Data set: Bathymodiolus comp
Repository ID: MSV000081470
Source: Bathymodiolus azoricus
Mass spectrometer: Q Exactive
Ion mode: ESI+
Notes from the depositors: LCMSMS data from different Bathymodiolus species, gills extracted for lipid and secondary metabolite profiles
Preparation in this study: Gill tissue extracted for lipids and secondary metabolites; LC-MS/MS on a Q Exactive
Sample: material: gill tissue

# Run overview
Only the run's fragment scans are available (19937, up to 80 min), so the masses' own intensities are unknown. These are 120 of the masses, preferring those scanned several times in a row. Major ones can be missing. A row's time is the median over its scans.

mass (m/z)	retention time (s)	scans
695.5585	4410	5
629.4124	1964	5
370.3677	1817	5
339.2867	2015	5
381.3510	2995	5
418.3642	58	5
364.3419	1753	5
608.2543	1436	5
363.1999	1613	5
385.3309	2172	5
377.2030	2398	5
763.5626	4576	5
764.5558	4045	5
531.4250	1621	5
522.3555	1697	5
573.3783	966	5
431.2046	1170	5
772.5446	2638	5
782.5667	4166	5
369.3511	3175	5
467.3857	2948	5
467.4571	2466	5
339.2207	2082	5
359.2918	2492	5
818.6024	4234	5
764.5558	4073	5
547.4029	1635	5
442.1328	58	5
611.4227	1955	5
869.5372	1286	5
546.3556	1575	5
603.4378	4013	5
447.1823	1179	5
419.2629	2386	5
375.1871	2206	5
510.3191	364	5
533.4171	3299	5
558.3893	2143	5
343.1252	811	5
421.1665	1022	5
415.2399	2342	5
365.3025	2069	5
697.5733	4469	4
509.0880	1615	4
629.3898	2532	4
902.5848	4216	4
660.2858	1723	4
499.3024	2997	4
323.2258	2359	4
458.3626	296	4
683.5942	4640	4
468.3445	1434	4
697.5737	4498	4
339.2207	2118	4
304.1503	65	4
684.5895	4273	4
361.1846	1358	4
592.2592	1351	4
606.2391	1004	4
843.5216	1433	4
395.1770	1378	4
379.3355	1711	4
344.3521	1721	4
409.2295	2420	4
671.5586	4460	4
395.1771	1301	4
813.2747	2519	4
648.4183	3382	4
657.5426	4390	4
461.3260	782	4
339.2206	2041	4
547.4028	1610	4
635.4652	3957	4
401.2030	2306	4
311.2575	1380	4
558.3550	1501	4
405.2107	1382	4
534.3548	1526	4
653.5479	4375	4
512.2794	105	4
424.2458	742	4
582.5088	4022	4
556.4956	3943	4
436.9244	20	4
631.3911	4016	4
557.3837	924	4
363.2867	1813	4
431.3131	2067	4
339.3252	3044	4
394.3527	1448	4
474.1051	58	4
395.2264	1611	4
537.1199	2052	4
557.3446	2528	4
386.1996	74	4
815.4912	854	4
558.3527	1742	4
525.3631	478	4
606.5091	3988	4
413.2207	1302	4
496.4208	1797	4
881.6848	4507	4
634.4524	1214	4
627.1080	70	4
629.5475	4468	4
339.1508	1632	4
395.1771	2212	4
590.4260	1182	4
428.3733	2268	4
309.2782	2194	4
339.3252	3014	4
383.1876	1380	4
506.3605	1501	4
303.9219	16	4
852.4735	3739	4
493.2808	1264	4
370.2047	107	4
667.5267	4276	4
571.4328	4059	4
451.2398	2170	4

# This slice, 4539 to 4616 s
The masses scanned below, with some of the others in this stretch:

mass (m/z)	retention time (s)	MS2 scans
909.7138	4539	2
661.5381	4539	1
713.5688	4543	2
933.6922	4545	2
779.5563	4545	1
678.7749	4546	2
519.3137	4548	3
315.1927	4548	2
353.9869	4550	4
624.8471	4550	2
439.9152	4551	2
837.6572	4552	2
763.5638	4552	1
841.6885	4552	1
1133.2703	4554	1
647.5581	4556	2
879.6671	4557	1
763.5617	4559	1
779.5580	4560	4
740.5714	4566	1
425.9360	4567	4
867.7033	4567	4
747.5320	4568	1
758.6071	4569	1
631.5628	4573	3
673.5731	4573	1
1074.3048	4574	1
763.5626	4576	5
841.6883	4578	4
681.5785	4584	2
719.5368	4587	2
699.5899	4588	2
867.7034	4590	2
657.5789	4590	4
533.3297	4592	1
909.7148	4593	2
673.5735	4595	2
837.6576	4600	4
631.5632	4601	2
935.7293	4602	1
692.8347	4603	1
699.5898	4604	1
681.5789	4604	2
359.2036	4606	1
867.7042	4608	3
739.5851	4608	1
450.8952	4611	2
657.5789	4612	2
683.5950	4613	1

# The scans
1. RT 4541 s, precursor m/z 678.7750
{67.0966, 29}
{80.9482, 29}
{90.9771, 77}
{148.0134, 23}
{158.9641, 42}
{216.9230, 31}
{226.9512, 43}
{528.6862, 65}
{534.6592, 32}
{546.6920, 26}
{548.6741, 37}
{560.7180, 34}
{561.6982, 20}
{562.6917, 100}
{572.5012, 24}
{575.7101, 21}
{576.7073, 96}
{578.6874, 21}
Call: Reads as inorganic or metal-containing ion.

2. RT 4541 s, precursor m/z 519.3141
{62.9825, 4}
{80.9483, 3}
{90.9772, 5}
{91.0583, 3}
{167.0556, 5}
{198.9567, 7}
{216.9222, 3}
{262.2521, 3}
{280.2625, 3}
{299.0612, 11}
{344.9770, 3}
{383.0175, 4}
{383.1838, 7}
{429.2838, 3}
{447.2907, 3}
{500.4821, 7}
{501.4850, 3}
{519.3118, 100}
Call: Formula: undetermined. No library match.

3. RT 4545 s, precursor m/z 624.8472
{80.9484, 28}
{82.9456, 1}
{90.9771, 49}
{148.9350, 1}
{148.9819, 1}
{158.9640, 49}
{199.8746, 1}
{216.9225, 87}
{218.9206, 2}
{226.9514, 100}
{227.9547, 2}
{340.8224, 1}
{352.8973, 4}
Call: Reads as inorganic or metal-containing ion.

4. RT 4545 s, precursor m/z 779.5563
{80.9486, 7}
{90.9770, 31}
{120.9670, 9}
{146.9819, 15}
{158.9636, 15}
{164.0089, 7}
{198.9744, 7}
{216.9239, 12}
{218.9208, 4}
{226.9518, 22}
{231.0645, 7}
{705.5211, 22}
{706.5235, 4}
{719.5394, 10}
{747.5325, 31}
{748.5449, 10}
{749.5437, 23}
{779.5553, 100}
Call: Precursor loses CH4O to 747.5325, C2H4O2 to 719.5394. Formula: undetermined. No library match.

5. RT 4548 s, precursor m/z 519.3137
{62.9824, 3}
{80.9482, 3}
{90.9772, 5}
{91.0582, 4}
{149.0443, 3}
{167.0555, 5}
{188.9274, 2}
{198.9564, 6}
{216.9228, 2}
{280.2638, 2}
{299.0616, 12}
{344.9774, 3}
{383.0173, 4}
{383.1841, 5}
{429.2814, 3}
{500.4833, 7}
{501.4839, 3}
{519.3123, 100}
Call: Formula: undetermined. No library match.

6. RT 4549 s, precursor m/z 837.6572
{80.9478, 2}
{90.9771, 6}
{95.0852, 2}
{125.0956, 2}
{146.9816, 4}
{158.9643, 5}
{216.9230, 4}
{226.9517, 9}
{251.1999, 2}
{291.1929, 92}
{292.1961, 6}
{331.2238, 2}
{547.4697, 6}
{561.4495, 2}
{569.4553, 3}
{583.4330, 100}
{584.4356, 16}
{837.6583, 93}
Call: Tentative composition C51H90NaO7+.
Peak formulas, by exact mass:
837.6583: C51H90NaO7+ precursor
583.4330: C35H60NaO5+
547.4697: C33H64NaO4+
291.1929: C16H28NaO3+

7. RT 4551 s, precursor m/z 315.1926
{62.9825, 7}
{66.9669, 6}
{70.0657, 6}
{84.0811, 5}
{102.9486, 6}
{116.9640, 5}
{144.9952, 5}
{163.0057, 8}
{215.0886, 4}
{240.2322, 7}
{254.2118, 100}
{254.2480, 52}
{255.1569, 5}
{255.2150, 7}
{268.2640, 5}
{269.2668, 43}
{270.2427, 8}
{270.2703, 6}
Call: Fragments with one fitting formula: 84.0811 C5H10N+, 70.0657 C4H8N+. Formula: undetermined. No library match.

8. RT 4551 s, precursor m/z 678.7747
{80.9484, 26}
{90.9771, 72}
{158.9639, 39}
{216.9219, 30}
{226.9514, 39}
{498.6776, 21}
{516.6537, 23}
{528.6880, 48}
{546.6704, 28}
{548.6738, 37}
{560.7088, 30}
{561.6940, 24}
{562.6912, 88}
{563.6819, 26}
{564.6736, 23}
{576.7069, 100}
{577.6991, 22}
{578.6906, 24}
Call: Reads as inorganic or metal-containing ion.

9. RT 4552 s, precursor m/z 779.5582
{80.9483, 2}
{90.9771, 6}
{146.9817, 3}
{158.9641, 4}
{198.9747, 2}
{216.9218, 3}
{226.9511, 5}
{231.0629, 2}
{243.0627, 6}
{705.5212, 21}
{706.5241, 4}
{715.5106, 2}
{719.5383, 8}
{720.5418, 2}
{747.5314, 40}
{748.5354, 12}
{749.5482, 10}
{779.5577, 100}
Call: Precursor loses CH2O to 749.5482, C2H4O2 to 719.5383. Formula: undetermined. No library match.

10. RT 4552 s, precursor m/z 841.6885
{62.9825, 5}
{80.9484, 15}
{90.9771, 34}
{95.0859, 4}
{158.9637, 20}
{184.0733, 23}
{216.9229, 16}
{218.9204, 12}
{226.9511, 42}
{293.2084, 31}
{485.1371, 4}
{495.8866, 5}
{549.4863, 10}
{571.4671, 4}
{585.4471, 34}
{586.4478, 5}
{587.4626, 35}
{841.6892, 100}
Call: Fragments with one fitting formula: 95.0859 C7H11+. Formula: undetermined. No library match.

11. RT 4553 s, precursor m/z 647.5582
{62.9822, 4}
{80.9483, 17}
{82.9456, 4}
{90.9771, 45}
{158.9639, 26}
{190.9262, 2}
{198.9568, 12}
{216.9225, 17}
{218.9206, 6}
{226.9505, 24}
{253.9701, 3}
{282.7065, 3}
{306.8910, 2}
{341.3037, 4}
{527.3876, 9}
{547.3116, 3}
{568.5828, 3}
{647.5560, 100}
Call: Reads as inorganic or metal-containing ion.

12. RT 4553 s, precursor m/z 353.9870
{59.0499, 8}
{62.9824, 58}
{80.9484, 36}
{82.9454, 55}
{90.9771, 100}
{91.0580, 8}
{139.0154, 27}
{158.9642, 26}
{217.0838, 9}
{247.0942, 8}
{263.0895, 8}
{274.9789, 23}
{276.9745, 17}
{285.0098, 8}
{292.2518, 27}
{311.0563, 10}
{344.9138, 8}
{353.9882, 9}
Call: Reads as inorganic or metal-containing ion.

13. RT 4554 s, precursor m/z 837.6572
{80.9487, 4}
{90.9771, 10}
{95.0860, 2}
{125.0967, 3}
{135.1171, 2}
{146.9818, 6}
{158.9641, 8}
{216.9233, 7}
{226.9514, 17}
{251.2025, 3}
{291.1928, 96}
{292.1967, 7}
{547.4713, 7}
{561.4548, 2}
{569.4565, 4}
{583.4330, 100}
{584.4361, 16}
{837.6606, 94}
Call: Tentative composition C51H90NaO7+.
Peak formulas, by exact mass:
837.6606: C51H90NaO7+ precursor
583.4330: C35H60NaO5+
547.4713: C33H64NaO4+
291.1928: C16H28NaO3+

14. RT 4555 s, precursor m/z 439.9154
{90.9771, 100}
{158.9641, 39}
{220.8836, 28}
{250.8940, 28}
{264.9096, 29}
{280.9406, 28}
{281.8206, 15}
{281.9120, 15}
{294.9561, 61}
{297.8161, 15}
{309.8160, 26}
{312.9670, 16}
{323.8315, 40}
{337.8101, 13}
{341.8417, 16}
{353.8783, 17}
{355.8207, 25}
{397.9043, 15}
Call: Reads as inorganic or metal-containing ion.

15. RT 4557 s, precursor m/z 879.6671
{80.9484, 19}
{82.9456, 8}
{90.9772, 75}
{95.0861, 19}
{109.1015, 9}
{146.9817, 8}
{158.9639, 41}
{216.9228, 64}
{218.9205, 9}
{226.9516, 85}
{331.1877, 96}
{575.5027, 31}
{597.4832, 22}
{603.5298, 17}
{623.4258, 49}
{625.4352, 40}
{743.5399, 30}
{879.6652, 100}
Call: Fragments with one fitting formula: 109.1015 C8H13+, 95.0861 C7H11+. Formula: undetermined. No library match.

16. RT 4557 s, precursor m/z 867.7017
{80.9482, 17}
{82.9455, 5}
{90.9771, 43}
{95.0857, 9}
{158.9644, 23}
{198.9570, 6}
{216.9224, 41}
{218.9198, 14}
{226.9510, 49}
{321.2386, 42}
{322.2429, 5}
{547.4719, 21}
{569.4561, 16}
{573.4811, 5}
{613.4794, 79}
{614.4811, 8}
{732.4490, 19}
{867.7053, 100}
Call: Composition C53H96NaO7+; not identified further.

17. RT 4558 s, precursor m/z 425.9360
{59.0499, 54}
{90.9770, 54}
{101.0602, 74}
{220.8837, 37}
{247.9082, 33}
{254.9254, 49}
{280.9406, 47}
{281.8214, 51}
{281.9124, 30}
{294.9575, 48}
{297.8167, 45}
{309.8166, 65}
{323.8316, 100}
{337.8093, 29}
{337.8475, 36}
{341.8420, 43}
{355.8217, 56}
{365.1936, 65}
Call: Reads as inorganic or metal-containing ion.

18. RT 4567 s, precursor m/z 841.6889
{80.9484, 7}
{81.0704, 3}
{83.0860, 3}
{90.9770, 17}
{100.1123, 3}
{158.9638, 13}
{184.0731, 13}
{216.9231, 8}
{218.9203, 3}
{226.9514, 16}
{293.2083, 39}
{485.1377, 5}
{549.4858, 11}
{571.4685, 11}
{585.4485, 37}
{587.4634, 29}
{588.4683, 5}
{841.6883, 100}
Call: Fragments with one fitting formula: 100.1123 C6H14N+, 83.0860 C6H11+, 81.0704 C6H9+. Formula: undetermined. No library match.

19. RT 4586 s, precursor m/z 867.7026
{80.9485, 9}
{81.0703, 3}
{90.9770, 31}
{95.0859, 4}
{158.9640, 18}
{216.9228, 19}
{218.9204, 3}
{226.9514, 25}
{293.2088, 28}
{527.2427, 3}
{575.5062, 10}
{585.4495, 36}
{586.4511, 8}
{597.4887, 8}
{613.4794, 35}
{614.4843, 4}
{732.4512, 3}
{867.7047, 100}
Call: Tentative composition C53H96NaO7+.

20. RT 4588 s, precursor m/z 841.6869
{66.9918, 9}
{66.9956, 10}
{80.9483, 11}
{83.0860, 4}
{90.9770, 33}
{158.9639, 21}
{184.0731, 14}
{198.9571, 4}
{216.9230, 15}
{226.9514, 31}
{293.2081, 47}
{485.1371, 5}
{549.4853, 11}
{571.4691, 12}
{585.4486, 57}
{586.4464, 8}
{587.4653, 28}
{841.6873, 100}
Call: Tentative composition C51H94NaO7+. The call may need more than this one scan.

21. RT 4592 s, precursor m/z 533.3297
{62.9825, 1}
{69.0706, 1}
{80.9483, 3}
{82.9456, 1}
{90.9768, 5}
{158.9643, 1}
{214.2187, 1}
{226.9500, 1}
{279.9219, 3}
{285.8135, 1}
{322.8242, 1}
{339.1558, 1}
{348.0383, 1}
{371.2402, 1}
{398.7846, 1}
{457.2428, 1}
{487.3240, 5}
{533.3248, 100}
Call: Fragments with one fitting formula: 69.0706 C5H9+. Formula: undetermined. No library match.

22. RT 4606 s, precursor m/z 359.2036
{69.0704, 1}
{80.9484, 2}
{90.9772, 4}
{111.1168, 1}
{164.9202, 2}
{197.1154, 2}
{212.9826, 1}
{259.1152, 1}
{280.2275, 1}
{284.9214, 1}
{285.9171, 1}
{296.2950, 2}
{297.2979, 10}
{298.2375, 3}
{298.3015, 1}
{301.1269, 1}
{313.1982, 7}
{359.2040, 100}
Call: Precursor loses CH2O2 to 313.1982. Fragments with one fitting formula: 111.1168 C8H15+, 69.0704 C5H9+. Formula: undetermined. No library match.

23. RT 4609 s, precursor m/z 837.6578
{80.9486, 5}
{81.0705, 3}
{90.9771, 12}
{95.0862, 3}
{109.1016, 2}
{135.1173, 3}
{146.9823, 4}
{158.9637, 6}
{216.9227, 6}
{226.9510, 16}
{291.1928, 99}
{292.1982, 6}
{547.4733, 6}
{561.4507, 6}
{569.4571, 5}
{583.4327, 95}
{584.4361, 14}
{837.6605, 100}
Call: Tentative composition C51H90NaO7+.
Peak formulas, by exact mass:
837.6605: C51H90NaO7+ precursor
583.4327: C35H60NaO5+
561.4507: C33H62NaO5+
291.1928: C16H28NaO3+

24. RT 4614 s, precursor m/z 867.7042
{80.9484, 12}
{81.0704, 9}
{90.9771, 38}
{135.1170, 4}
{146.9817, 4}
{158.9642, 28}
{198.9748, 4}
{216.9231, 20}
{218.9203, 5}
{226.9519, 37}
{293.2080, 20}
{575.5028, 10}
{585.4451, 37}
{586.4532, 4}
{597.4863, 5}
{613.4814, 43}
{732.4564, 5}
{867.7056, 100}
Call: Tentative composition C53H96NaO7+.

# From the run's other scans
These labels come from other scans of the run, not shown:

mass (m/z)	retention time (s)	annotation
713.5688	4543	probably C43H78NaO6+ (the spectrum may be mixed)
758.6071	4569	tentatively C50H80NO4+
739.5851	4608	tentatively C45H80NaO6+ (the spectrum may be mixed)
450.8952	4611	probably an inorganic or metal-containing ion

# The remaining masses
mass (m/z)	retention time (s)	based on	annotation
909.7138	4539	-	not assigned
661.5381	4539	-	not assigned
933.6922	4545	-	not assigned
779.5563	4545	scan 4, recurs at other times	not assigned (perhaps background, or a peak's tail)
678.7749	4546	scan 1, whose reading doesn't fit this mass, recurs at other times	not assigned (perhaps background, or a peak's tail)
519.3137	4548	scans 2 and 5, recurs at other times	not assigned (perhaps background, or a peak's tail)
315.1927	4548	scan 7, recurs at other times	not assigned (perhaps background, or a peak's tail)
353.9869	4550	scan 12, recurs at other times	probably an inorganic or metal-containing ion (perhaps background, or a peak's tail)
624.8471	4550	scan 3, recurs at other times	probably an inorganic or metal-containing ion (perhaps background, or a peak's tail)
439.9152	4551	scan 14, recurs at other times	probably an inorganic or metal-containing ion (perhaps background, or a peak's tail)
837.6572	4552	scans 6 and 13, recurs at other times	tentatively C51H90NaO7+ (perhaps background, or a peak's tail)
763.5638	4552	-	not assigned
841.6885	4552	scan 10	not assigned
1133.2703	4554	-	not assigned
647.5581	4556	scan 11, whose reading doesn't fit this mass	not assigned
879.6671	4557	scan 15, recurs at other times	not assigned (perhaps background, or a peak's tail)
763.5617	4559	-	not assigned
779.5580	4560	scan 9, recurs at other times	not assigned (perhaps background, or a peak's tail)
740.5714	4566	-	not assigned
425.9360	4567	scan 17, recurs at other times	probably an inorganic or metal-containing ion (perhaps background, or a peak's tail)
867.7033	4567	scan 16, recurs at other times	probably C53H96NaO7+ (perhaps background, or a peak's tail)
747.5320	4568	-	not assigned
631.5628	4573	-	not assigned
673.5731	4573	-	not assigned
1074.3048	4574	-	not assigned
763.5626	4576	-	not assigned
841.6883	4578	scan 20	tentatively C51H94NaO7+
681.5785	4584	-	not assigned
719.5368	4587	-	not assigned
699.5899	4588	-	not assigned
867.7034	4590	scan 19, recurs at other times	tentatively C53H96NaO7+ (perhaps background, or a peak's tail)
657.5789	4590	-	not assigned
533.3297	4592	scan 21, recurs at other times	not assigned (perhaps background, or a peak's tail)
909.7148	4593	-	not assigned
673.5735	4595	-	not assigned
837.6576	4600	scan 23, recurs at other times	tentatively C51H90NaO7+ (perhaps background, or a peak's tail)
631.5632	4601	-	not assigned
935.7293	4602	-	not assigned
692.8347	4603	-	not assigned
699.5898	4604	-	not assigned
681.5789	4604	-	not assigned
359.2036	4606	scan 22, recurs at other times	not assigned (perhaps background, or a peak's tail)
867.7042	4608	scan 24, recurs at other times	tentatively C53H96NaO7+ (perhaps background, or a peak's tail)
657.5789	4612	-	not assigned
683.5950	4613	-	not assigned